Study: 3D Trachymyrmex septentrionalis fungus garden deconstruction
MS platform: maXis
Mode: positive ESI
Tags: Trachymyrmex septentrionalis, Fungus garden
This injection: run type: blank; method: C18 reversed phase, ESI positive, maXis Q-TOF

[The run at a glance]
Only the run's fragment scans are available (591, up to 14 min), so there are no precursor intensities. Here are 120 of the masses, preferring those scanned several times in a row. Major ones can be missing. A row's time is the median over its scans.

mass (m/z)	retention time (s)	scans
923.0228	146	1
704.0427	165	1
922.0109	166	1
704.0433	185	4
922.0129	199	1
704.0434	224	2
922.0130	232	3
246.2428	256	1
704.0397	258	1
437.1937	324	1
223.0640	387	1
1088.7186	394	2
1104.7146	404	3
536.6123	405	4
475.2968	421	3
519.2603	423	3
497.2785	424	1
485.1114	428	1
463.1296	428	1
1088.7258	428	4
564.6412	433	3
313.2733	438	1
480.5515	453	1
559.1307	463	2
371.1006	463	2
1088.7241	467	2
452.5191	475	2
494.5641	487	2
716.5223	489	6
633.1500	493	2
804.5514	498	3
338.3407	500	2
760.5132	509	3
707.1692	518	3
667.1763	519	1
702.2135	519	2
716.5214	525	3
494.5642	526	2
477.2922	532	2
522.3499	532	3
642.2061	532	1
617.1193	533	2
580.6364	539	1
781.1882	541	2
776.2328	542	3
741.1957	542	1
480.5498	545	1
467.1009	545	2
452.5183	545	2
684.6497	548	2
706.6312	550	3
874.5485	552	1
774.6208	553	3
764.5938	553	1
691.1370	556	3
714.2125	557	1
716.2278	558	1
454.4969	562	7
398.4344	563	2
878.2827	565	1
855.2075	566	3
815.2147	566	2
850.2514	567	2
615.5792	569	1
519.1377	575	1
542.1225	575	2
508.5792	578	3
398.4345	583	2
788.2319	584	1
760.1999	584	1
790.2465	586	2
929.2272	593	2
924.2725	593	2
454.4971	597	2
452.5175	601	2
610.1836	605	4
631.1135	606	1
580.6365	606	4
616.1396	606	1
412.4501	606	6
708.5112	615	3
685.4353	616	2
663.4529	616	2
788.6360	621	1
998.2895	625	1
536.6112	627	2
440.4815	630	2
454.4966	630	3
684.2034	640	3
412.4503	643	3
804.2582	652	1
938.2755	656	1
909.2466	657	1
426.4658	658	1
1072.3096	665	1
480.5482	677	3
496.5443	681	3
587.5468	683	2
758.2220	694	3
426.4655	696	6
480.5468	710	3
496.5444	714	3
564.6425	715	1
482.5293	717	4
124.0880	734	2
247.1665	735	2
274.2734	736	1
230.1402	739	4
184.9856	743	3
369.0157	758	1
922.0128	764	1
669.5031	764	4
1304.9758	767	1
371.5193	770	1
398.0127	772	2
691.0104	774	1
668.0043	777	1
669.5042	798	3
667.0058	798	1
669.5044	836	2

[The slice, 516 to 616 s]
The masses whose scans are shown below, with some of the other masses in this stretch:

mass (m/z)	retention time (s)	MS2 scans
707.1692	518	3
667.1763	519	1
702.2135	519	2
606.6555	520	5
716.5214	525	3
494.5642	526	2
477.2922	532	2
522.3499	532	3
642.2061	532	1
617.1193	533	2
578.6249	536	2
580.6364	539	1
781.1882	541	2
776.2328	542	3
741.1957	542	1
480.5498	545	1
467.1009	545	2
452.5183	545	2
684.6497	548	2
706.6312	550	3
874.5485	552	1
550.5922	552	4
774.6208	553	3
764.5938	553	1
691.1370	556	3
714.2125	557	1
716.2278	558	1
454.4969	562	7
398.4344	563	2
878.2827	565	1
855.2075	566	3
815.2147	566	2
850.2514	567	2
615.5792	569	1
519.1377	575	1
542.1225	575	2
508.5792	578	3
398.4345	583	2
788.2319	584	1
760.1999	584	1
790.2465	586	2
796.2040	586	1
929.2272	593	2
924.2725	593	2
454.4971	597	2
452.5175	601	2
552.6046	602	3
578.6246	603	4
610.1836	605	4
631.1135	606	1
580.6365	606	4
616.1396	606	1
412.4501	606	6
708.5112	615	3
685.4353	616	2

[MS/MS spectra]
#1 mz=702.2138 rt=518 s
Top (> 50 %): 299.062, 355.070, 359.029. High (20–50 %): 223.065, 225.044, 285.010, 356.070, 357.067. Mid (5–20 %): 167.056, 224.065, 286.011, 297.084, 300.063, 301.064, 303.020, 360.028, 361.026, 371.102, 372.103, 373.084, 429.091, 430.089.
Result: Likely siloxane background ion. (p = 0.95)

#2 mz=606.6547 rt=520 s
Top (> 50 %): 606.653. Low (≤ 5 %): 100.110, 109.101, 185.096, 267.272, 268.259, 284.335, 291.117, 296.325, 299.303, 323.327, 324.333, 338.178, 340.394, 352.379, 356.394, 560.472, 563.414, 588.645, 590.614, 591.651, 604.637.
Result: Best ion formula, uncertain: C41H84NO+.

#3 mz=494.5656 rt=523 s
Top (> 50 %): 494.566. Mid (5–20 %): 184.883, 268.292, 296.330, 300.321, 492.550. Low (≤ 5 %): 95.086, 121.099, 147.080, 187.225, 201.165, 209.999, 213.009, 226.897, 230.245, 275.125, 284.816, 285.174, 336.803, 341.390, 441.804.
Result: Best ion formula, uncertain: C34H72N+.

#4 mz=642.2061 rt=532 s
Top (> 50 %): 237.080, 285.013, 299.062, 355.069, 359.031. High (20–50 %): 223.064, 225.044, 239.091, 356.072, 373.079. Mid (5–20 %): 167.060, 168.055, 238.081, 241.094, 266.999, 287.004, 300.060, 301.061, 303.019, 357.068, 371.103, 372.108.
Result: Likely siloxane background ion. (p = 0.95)

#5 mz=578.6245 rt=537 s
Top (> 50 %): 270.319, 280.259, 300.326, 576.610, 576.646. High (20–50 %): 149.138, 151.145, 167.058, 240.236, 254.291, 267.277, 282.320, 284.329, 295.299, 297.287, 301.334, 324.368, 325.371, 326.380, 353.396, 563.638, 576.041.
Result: Unknown.

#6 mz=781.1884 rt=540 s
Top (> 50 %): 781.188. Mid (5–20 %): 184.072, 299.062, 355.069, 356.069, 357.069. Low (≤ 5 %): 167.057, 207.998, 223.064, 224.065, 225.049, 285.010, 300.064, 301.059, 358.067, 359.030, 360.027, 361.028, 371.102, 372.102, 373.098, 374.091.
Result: Likely siloxane background ion. (p = 0.95)

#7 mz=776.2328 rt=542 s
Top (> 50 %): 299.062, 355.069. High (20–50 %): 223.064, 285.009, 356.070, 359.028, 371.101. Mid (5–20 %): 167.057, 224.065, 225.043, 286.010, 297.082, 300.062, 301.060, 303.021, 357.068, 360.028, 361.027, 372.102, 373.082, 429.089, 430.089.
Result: Likely siloxane background ion. (p = 0.95)

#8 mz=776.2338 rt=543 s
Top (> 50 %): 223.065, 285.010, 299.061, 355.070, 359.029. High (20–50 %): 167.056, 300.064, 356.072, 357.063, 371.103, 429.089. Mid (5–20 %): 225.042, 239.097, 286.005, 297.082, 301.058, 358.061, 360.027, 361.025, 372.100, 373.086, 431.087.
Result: Likely siloxane background ion. (p = 0.95)

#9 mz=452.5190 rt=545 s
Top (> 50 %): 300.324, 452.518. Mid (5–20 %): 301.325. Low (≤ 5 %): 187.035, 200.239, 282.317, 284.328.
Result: Best ion formula, uncertain: C31H66N+.

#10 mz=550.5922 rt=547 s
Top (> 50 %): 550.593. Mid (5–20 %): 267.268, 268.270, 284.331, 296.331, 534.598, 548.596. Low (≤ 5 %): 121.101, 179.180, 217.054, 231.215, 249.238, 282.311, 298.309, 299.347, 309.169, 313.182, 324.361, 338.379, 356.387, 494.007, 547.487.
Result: Best ion formula, uncertain: C37H76NO+. (p = 0.82).
Peak assignments: 121.101: C9H13+; 179.180: C13H23+; 267.268: C18H35O+; 284.331: C19H42N+; 296.331: C20H42N+; 338.379: C23H48N+; 550.593: C37H76NO+ (precursor)

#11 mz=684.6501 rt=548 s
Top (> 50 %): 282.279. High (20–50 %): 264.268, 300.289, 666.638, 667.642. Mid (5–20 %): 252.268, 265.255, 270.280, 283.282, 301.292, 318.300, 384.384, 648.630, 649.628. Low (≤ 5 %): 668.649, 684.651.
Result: A weak lead: Cer 42:0;O4, C42H85NO5, [M+H]+. (p = 0.53).
Peak assignments: 252.268: C17H34N+; 264.268: C18H34N+; 265.255: C18H33O+; 270.280: C17H36NO+; 282.279: C18H36NO+; 300.289: C18H38NO2+; 318.300: C18H40NO3+; 384.384: C24H50NO2+; 648.630: C42H82NO3+ (2 H2O lost); 666.638: C42H84NO4+ (H2O lost); 684.651: C42H86NO5+ (precursor)

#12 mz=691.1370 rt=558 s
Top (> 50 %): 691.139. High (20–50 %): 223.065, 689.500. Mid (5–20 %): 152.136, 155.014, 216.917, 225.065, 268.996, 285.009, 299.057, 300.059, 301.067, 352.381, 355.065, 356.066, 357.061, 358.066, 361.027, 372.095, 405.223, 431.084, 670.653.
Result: No annotation.

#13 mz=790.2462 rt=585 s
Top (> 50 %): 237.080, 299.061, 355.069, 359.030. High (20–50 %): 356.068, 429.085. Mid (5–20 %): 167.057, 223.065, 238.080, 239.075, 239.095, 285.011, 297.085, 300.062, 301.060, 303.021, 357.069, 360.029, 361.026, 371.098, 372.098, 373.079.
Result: Likely siloxane background ion. (p = 0.95)

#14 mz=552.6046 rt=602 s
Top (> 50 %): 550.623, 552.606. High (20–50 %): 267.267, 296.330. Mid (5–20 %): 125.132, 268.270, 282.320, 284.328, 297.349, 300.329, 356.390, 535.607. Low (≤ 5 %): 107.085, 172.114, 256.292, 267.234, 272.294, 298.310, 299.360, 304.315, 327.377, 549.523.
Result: Best ion formula, uncertain: C37H78NO+.

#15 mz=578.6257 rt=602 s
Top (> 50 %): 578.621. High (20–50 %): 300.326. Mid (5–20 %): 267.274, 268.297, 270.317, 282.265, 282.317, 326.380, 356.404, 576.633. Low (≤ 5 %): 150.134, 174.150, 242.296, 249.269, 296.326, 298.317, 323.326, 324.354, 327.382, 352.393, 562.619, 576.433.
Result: Best ion formula, uncertain: C39H80NO+. A better scan would help confirm this.

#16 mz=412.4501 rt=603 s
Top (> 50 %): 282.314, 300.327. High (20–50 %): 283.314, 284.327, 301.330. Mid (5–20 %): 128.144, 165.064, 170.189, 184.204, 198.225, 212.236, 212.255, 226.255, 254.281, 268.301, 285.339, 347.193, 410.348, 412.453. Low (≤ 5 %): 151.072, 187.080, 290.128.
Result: Best ion formula, uncertain: C27H58NO+. A better scan would help confirm this.

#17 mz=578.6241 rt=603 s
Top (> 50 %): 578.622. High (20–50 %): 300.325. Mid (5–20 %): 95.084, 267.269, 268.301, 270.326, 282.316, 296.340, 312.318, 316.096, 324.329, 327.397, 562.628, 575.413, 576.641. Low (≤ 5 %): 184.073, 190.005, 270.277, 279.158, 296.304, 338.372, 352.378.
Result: Best ion formula, uncertain: C39H80NO+. A better scan would help confirm this.

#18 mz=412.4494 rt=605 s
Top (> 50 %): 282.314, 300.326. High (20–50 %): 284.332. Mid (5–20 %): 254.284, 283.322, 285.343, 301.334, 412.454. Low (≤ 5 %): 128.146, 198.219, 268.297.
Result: Best ion formula, uncertain: C27H58NO+. A better scan would help confirm this. (p = 0.71).
Peak assignments: 254.284: C17H36N+ (C10H22O lost); 284.332: C19H42N+ (C8H16O lost); 300.326: C19H42NO+ (C8H16 lost); 412.454: C27H58NO+ (precursor)

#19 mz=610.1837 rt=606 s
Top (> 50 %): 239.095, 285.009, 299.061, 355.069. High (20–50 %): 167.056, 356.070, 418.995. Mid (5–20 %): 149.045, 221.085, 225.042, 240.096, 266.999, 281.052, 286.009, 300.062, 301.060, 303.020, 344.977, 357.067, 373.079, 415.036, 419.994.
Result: Likely siloxane background ion. A better scan would help confirm this. (p = 0.93)

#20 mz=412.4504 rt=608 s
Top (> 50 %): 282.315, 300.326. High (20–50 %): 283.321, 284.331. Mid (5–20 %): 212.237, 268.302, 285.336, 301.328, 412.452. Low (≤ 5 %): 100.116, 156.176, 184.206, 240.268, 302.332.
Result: C27H58NO+; most likely C27H58NO as [M]+. No structure assigned. (p = 0.90). Class: Organonitrogen compounds.
Peak assignments: 212.237: C14H30N+; 268.302: C18H38N+ (C9H20O lost); 282.315: C19H40N+ (C8H18O lost); 284.331: C19H42N+ (C8H16O lost); 300.326: C19H42NO+ (C8H16 lost); 412.452: C27H58NO+ (precursor)

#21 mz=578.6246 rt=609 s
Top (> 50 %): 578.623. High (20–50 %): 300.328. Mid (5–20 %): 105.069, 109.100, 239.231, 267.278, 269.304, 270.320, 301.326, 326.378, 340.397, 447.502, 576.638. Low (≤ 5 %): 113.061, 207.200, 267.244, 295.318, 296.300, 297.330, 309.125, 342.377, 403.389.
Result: Best ion formula, uncertain: C39H80NO+. A better scan would help confirm this.

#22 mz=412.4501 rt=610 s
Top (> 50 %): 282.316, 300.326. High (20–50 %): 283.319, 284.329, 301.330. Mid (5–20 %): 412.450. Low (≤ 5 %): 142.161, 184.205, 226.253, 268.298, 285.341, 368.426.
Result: Best ion formula, uncertain: C27H58NO+. A better scan would help confirm this. (p = 0.73).
Peak assignments: 282.316: C19H40N+ (C8H18O lost); 300.326: C19H42NO+ (C8H16 lost); 412.450: C27H58NO+ (precursor)

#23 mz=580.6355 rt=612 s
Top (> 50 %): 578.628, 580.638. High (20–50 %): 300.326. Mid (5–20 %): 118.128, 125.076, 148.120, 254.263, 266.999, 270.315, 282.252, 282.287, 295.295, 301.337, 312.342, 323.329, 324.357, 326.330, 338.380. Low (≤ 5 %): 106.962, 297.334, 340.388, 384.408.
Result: Tentative formulas, best first: C39H82NO+, score 0.22.

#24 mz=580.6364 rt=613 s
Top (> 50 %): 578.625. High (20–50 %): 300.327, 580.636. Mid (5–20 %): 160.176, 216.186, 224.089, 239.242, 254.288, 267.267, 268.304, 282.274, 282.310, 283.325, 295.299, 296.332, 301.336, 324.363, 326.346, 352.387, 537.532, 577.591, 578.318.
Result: Best ion formula, uncertain: C39H82NO+.

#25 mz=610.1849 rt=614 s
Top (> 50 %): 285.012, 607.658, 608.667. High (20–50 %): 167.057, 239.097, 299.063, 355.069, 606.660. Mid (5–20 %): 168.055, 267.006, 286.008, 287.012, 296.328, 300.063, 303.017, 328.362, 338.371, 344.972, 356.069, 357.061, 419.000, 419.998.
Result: Likely siloxane background ion. A better scan would help confirm this. (p = 0.93)

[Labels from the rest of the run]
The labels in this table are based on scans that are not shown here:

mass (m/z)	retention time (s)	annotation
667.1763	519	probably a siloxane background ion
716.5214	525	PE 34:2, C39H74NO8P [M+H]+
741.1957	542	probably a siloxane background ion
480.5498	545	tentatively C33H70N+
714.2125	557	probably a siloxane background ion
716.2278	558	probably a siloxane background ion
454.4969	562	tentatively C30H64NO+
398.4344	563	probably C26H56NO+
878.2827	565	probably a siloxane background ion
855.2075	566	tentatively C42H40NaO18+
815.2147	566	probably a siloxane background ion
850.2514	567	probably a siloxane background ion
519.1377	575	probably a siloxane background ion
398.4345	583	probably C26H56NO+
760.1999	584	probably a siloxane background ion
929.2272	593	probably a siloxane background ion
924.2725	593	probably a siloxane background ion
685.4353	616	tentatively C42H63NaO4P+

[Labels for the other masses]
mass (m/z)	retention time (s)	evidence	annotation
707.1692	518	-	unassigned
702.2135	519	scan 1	probably a siloxane background ion
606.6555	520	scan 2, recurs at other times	tentatively C41H84NO+ (perhaps background, or a peak's tail)
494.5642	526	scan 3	tentatively C34H72N+
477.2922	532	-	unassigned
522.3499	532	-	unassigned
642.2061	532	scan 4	probably a siloxane background ion
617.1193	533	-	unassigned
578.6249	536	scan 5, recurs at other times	unassigned (perhaps background, or a peak's tail)
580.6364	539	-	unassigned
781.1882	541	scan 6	probably a siloxane background ion
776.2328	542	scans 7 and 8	probably a siloxane background ion
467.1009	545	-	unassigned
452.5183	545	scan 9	tentatively C31H66N+
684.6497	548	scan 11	tentatively Cer 42:0;O4, C42H85NO5 [M+H]+
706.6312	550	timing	probably [M+Na]+ of the molecule that gives 684.6497 (tentatively Cer 42:0;O4)
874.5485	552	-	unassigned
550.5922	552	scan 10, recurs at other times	tentatively C37H76NO+ (perhaps background, or a peak's tail)
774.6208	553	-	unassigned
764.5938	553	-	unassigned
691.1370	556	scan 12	unassigned
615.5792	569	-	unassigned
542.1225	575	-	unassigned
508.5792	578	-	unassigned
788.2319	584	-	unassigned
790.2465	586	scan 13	probably a siloxane background ion
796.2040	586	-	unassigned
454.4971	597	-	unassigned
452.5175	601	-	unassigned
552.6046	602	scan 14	tentatively C37H78NO+
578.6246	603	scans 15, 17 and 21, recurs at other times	tentatively C39H80NO+ (perhaps background, or a peak's tail)
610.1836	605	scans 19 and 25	probably a siloxane background ion
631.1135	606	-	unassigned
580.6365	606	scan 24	tentatively C39H82NO+
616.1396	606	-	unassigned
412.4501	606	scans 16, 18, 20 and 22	probably C27H58NO [M]+
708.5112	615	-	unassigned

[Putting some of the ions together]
- At 548 s, 2 masses probably come from one molecule, tentatively Cer 42:0;O4 (C42H85NO5): 684.6497 [M+H]+ and 706.6312 [M+Na]+.